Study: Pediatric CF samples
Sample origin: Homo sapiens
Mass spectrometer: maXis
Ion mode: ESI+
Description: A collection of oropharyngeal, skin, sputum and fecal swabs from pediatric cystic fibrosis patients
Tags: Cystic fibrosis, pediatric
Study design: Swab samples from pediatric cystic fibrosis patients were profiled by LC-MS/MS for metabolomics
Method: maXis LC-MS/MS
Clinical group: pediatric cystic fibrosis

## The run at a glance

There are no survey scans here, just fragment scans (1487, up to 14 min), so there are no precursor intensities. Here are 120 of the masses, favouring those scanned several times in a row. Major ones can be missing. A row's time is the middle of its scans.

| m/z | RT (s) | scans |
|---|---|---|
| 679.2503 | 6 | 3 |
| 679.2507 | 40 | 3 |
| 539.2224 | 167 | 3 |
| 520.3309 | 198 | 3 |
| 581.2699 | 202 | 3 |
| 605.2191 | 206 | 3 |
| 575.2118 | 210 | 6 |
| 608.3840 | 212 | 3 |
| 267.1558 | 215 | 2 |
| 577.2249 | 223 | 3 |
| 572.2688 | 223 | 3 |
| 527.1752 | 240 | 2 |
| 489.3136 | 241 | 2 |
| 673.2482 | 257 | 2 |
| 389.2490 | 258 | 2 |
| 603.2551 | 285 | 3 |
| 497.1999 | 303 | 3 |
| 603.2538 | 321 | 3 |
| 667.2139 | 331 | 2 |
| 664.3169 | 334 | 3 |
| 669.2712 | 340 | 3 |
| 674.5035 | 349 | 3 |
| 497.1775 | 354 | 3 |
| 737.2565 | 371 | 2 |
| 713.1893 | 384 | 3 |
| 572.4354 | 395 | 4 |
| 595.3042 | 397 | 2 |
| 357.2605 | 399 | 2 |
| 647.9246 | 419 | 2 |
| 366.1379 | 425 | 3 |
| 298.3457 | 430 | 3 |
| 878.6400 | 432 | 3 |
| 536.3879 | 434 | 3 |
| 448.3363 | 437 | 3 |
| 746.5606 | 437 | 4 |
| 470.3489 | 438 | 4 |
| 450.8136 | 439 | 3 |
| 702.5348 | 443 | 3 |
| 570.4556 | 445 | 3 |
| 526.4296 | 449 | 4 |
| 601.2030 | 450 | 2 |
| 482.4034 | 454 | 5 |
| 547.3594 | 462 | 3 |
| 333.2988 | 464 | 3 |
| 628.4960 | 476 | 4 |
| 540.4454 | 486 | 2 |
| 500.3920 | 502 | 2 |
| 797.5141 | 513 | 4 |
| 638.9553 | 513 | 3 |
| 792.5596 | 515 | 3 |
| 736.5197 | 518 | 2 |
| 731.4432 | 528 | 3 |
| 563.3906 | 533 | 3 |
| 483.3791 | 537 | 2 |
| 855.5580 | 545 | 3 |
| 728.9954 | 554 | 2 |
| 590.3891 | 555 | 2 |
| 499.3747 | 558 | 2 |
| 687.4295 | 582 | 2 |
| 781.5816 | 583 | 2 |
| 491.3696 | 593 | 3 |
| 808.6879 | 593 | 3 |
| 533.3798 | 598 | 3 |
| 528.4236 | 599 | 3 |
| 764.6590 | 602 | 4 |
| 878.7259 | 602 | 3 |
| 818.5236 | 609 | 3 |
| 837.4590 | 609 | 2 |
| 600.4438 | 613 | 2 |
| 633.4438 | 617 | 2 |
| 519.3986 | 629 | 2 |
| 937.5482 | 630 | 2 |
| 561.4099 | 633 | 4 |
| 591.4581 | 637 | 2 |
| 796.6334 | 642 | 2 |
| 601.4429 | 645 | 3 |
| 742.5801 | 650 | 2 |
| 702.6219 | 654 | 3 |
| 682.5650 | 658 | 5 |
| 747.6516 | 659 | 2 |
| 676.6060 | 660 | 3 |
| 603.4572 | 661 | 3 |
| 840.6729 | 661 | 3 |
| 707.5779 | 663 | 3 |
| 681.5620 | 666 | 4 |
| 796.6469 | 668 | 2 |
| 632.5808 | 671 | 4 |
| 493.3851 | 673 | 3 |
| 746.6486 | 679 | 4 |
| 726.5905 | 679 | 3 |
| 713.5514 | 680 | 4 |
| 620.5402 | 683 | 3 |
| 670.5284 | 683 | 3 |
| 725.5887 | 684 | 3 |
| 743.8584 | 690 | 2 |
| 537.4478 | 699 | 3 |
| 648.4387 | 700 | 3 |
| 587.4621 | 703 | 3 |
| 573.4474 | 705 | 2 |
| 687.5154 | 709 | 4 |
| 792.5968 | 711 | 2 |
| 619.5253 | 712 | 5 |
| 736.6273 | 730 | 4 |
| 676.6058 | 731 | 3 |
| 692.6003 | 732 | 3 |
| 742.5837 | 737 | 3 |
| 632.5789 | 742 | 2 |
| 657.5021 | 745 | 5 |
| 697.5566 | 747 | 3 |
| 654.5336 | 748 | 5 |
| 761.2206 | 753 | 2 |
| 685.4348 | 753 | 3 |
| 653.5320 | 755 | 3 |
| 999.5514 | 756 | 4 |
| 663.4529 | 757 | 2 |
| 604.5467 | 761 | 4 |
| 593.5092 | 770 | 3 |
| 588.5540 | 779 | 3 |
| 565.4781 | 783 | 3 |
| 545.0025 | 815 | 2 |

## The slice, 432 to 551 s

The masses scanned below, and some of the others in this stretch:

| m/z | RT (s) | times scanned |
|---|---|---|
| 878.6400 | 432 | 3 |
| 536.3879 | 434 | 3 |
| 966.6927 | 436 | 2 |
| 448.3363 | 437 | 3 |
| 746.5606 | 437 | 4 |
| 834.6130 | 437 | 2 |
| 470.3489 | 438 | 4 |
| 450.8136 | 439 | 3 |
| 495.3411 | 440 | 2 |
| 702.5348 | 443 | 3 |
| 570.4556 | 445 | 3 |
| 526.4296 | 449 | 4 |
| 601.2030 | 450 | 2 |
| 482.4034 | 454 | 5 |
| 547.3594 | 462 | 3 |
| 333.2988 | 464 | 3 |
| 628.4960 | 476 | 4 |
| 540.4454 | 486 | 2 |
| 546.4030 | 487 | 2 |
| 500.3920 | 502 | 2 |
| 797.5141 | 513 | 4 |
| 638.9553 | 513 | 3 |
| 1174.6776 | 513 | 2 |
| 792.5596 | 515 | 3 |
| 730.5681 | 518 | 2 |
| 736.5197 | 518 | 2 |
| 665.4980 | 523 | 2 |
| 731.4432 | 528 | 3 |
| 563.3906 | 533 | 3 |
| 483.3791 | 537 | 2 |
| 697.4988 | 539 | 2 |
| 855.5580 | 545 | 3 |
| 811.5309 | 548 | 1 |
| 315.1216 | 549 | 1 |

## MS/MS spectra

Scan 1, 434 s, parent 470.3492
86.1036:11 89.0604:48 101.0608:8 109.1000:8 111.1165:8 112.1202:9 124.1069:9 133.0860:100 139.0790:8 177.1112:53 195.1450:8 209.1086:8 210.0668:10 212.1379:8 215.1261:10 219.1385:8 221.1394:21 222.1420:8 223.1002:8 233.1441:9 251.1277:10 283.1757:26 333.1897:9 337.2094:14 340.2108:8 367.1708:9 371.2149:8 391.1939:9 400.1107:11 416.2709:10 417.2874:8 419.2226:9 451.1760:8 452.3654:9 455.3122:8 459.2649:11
Low-mass fragments fit 133.0860 C6H13O3+, 111.1165 C8H15+, 109.1000 C8H13+. No confident formula. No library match.

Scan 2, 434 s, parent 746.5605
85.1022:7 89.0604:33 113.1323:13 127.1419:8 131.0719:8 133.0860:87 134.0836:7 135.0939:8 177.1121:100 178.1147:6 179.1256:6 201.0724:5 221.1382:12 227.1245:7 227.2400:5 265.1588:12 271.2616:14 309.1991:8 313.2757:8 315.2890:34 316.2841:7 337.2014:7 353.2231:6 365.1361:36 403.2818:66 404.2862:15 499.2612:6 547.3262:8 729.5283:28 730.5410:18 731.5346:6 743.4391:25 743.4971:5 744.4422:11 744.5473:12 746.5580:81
Ion C37H80NO13+, likely [M+NH4]+ of C37H76O13; structure open. This scan alone may not settle the call.
Annotated peaks:
  m/z 746.5580 C37H80NO13+ precursor
  m/z 403.2818 C25H39O4+
  m/z 337.2014 C19H29O5+
  m/z 316.2841 C18H38NO3+
  m/z 315.2890 C19H39O3+
  m/z 271.2616 C17H35O2+
  m/z 265.1588 C19H21O+
  m/z 221.1382 C10H21O5+
  m/z 177.1121 C8H17O4+
  m/z 133.0860 C6H13O3+
  m/z 113.1323 C8H17+
  m/z 89.0604 C4H9O2+
Candidates for C37H76O13 [M+NH4]+, with the chance of each:
  15% CCCCCCCCCCCCCOCCOCCOCCOCCOCCOCCOCCOCCOCCOCCOCCOCCO
  85% not listed

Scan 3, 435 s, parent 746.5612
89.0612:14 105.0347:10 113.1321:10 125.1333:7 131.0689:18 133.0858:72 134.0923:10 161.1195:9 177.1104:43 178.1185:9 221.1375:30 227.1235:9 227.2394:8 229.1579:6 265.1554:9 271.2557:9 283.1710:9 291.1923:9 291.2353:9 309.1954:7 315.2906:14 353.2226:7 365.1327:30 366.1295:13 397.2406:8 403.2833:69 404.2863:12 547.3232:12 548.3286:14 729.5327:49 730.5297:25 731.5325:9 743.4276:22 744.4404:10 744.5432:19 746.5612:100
Best ion formula, uncertain: C37H80NO13+. This scan alone may not settle the call.
Annotated peaks:
  m/z 746.5612 C37H80NO13+ precursor
  m/z 730.5297 C36H76NO13+ loss of CH4
  m/z 729.5327 C37H77O13+ loss of NH3
  m/z 548.3286 C23H50NO13+ loss of C14H30
  m/z 403.2833 C25H39O4+
  m/z 397.2406 C18H37O9+
  m/z 315.2906 C22H37N+•
  m/z 229.1579 C16H21O+
  m/z 221.1375 C10H21O5+
  m/z 161.1195 C11H15N+•
  m/z 133.0858 C6H13O3+
  m/z 131.0689 C6H11O3+
  m/z 113.1321 C8H17+

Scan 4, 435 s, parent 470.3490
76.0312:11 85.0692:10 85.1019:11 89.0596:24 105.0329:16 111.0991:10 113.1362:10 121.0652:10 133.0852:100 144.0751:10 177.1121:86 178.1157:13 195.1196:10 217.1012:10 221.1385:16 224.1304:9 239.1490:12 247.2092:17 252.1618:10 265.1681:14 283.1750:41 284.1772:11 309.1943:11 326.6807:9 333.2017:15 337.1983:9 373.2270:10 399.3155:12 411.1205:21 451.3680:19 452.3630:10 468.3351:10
Low-mass fragments fit 121.0652 C8H9O+, 89.0596 C4H9O2+. No confident formula. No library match.

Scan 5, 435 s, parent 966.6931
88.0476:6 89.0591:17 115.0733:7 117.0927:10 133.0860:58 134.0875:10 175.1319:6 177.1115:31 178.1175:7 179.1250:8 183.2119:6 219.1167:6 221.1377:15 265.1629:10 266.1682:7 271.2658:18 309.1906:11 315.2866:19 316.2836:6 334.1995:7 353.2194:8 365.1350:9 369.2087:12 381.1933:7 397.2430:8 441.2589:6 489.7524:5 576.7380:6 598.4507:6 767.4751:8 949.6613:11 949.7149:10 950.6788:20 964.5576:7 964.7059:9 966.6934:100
Low-mass fragments fit 133.0860 C6H13O3+, 89.0591 C4H9O2+. No confident formula. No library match.

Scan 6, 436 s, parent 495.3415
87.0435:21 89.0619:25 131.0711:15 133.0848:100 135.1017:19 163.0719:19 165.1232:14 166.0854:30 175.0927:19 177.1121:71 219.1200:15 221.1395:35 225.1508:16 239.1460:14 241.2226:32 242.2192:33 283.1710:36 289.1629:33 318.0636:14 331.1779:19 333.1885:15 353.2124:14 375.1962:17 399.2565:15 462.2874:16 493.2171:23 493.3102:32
Low-mass fragments fit 165.1232 C6H17N2O3+, 135.1017 C6H15O3+, 87.0435 C4H7O2+. No confident formula. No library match.

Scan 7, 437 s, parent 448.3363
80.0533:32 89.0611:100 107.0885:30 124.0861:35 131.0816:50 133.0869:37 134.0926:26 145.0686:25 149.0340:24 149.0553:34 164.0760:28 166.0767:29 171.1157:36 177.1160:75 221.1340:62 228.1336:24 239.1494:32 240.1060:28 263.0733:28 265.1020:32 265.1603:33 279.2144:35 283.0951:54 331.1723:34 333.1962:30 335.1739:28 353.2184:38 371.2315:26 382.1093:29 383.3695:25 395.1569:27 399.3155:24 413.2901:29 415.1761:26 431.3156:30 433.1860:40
Low-mass fragments fit 171.1157 C13H15+, 124.0861 C6H10N3+. No confident formula. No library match.

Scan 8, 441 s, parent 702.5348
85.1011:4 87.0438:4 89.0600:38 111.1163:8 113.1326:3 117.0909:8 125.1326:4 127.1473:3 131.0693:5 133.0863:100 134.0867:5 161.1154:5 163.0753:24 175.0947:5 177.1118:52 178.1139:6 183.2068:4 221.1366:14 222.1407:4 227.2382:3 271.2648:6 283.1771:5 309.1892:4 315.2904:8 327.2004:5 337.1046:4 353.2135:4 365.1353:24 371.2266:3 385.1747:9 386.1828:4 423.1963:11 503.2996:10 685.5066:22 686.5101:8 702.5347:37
Best ion formula, uncertain: C35H76NO12+.
Annotated peaks:
  m/z 702.5347 C35H76NO12+ precursor
  m/z 685.5066 C35H73O12+ loss of NH3
  m/z 327.2004 C14H31O8+
  m/z 309.1892 C14H29O7+
  m/z 221.1366 C10H21O5+
  m/z 177.1118 C8H17O4+
  m/z 163.0753 C10H11O2+
  m/z 133.0863 C6H13O3+
  m/z 131.0693 C6H11O3+
  m/z 125.1326 C9H17+
  m/z 117.0909 C6H13O2+
  m/z 111.1163 C8H15+
  m/z 89.0600 C4H9O2+
  m/z 85.1011 C6H13+
Candidates for C35H72O12 [M+NH4]+, with the chance of each:
  34% CCCCCCCCCCCCCOCCOCCOCCOCCOCCOCCOCCOCCOCCOCCOCCO
  4% CC(C)CCCCCCCCCCOCCOCCOCCOCCOCCOCCOCCOCCOCCOCCOCCO
  62% not listed

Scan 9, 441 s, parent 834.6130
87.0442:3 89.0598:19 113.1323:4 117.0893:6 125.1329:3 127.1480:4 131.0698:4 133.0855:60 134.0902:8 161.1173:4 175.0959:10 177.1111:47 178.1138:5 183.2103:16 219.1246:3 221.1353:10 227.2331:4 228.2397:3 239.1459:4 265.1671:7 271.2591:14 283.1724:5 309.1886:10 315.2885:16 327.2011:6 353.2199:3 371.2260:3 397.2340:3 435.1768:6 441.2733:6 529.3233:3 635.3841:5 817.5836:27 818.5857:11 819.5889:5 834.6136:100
Best ion formula, uncertain: C41H88NO15+.
Annotated peaks:
  m/z 834.6136 C41H88NO15+ precursor
  m/z 817.5836 C41H85O15+ loss of NH3
  m/z 635.3841 C28H59O15+ loss of C13H29N
  m/z 371.2260 C16H35O9+
  m/z 327.2011 C14H31O8+
  m/z 315.2885 C19H39O3+
  m/z 309.1886 C14H29O7+
  m/z 265.1671 C15H23NO3+•
  m/z 183.2103 C13H27+
  m/z 177.1111 C8H17O4+
  m/z 175.0959 C8H15O4+
  m/z 161.1173 C8H17O3+
  m/z 133.0855 C6H13O3+
  m/z 131.0698 C6H11O3+
  m/z 127.1480 C9H19+
  m/z 125.1329 C9H17+
  m/z 113.1323 C8H17+
  m/z 89.0598 C4H9O2+
  m/z 87.0442 C4H7O2+
Candidates for C41H84O15 [M+NH4]+, with the chance of each:
  32% CCCCCCCCCCCCCOCCOCCOCCOCCOCCOCCOCCOCCOCCOCCOCCOCCOCCOCCO
  5% CC(C)CCCCCCCCCCOCCOCCOCCOCCOCCOCCOCCOCCOCCOCCOCCOCCOCCOCCO
  63% not listed

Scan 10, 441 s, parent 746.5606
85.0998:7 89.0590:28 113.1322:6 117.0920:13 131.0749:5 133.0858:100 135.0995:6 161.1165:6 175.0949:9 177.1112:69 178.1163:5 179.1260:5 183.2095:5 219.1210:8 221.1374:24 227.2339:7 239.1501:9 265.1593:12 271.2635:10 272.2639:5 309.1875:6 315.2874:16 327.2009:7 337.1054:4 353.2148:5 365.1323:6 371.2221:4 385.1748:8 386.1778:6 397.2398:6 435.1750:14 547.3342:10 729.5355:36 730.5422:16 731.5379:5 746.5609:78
Best ion formula, uncertain: C37H80NO13+.
Annotated peaks:
  m/z 746.5609 C37H80NO13+ precursor
  m/z 729.5355 C37H77O13+ loss of NH3
  m/z 371.2221 C23H31O4+
  m/z 353.2148 C16H33O8+
  m/z 327.2009 C14H31O8+
  m/z 315.2874 C19H39O3+
  m/z 271.2635 C17H35O2+
  m/z 265.1593 C19H21O+
  m/z 221.1374 C10H21O5+
  m/z 219.1210 C10H19O5+
  m/z 183.2095 C13H27+
  m/z 177.1112 C8H17O4+
  m/z 161.1165 C8H17O3+
  m/z 133.0858 C6H13O3+
  m/z 113.1322 C8H17+
  m/z 89.0590 C4H9O2+
Candidates for C37H76O13 [M+NH4]+, with the chance of each:
  28% CCCCCCCCCCCCCOCCOCCOCCOCCOCCOCCOCCOCCOCCOCCOCCOCCO
  4% CC(C)CCCCCCCCCCOCCOCCOCCOCCOCCOCCOCCOCCOCCOCCOCCOCCO
  3% CCCCCCC(CCCCC)COCCOCCOCCOCCOCCOCCOCCOCCOCCOCCOCCOCCO
  65% not listed

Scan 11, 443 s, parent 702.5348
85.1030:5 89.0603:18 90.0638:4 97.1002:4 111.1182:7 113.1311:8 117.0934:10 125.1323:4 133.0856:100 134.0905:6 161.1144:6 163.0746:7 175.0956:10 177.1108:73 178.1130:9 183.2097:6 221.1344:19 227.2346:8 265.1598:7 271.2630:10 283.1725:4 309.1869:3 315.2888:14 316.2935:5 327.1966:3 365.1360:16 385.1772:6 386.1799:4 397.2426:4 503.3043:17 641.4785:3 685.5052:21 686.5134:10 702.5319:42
Ion C35H76NO12+, likely [M+NH4]+ of C35H72O12; structure open.
Annotated peaks:
  m/z 702.5319 C35H76NO12+ precursor
  m/z 685.5052 C35H73O12+ loss of NH3
  m/z 503.3043 C22H47O12+ loss of C13H29N
  m/z 315.2888 C19H39O3+
  m/z 271.2630 C17H35O2+
  m/z 183.2097 C13H27+
  m/z 177.1108 C8H17O4+
  m/z 175.0956 C8H15O4+
  m/z 163.0746 C10H11O2+
  m/z 133.0856 C6H13O3+
  m/z 89.0603 C4H9O2+
Candidates for C35H72O12 [M+NH4]+, with the chance of each:
  32% CCCCCCCCCCCCCOCCOCCOCCOCCOCCOCCOCCOCCOCCOCCOCCO
  4% CC(C)CCCCCCCCCCOCCOCCOCCOCCOCCOCCOCCOCCOCCOCCOCCO
  64% not listed

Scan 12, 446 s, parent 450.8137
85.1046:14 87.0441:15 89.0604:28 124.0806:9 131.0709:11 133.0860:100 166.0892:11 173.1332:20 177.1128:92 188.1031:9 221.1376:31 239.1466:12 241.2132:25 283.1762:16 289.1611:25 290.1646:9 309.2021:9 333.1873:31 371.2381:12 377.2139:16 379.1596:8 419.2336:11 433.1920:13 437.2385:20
Low-mass fragments fit 133.0860 C6H13O3+, 87.0441 C4H7O2+. No confident formula. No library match.

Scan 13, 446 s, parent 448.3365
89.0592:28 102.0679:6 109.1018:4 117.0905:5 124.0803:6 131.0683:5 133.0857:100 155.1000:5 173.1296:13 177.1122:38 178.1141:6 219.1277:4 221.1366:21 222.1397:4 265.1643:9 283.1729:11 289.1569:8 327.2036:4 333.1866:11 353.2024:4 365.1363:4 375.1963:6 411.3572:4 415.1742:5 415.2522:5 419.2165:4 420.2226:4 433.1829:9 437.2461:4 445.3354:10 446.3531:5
Low-mass fragments fit 133.0857 C6H13O3+, 89.0592 C4H9O2+. No confident formula. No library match.

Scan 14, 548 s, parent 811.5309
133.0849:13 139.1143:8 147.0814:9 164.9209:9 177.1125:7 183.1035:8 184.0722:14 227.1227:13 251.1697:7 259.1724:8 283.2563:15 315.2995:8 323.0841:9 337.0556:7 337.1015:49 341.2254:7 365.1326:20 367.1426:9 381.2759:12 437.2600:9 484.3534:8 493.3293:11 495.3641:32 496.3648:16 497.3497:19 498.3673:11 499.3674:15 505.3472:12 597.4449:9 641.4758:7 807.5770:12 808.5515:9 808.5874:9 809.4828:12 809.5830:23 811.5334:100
Best ion formula, uncertain: C46H76NaO10+.

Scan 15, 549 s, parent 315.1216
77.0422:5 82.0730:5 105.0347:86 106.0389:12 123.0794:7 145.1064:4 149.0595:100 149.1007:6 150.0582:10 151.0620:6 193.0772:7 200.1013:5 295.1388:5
Best ion formula, uncertain: C18H19O5+. This scan alone may not settle the call.

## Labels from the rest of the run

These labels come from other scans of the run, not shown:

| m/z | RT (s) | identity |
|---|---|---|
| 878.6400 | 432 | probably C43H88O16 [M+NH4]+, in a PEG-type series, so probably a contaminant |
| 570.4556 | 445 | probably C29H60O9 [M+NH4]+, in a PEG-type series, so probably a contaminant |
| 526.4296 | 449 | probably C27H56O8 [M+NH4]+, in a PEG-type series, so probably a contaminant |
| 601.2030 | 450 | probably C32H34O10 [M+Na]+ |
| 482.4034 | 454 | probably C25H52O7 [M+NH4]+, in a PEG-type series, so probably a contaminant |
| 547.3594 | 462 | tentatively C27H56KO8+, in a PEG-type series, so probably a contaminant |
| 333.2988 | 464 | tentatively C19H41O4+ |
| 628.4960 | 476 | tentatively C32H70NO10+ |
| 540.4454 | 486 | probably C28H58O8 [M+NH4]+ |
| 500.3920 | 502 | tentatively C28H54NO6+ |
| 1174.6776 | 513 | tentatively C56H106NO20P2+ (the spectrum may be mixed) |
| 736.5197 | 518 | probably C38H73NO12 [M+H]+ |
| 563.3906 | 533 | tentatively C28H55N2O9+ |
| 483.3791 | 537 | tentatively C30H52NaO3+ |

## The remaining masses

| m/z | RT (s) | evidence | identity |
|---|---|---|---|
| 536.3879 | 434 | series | likely a PEG-type polymer or detergent, in a series 44.026 Da apart in neutral mass |
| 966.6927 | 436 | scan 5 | unknown |
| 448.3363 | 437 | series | likely a PEG-type polymer or detergent, in a series 44.026 Da apart in neutral mass |
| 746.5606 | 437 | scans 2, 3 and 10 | probably C37H76O13 [M+NH4]+, in a PEG-type series, so probably a contaminant |
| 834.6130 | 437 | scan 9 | tentatively C41H88NO15+, in a PEG-type series, so probably a contaminant |
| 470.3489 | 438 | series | likely a PEG-type polymer or detergent, in a series 44.026 Da apart in neutral mass |
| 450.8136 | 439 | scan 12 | unknown |
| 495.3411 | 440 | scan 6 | unknown |
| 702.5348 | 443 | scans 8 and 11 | probably C35H72O12 [M+NH4]+, in a PEG-type series, so probably a contaminant |
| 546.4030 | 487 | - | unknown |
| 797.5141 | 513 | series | likely a PEG-type polymer or detergent, in a series 44.026 Da apart in neutral mass |
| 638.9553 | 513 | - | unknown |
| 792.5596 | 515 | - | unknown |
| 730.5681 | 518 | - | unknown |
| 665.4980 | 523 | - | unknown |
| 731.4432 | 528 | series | likely a PEG-type polymer or detergent, in a series 44.026 Da apart in neutral mass |
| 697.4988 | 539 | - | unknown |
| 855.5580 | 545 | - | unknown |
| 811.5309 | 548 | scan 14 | tentatively C46H76NaO10+ |
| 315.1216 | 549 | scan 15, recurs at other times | tentatively C18H19O5+ (perhaps background, or a peak's tail) |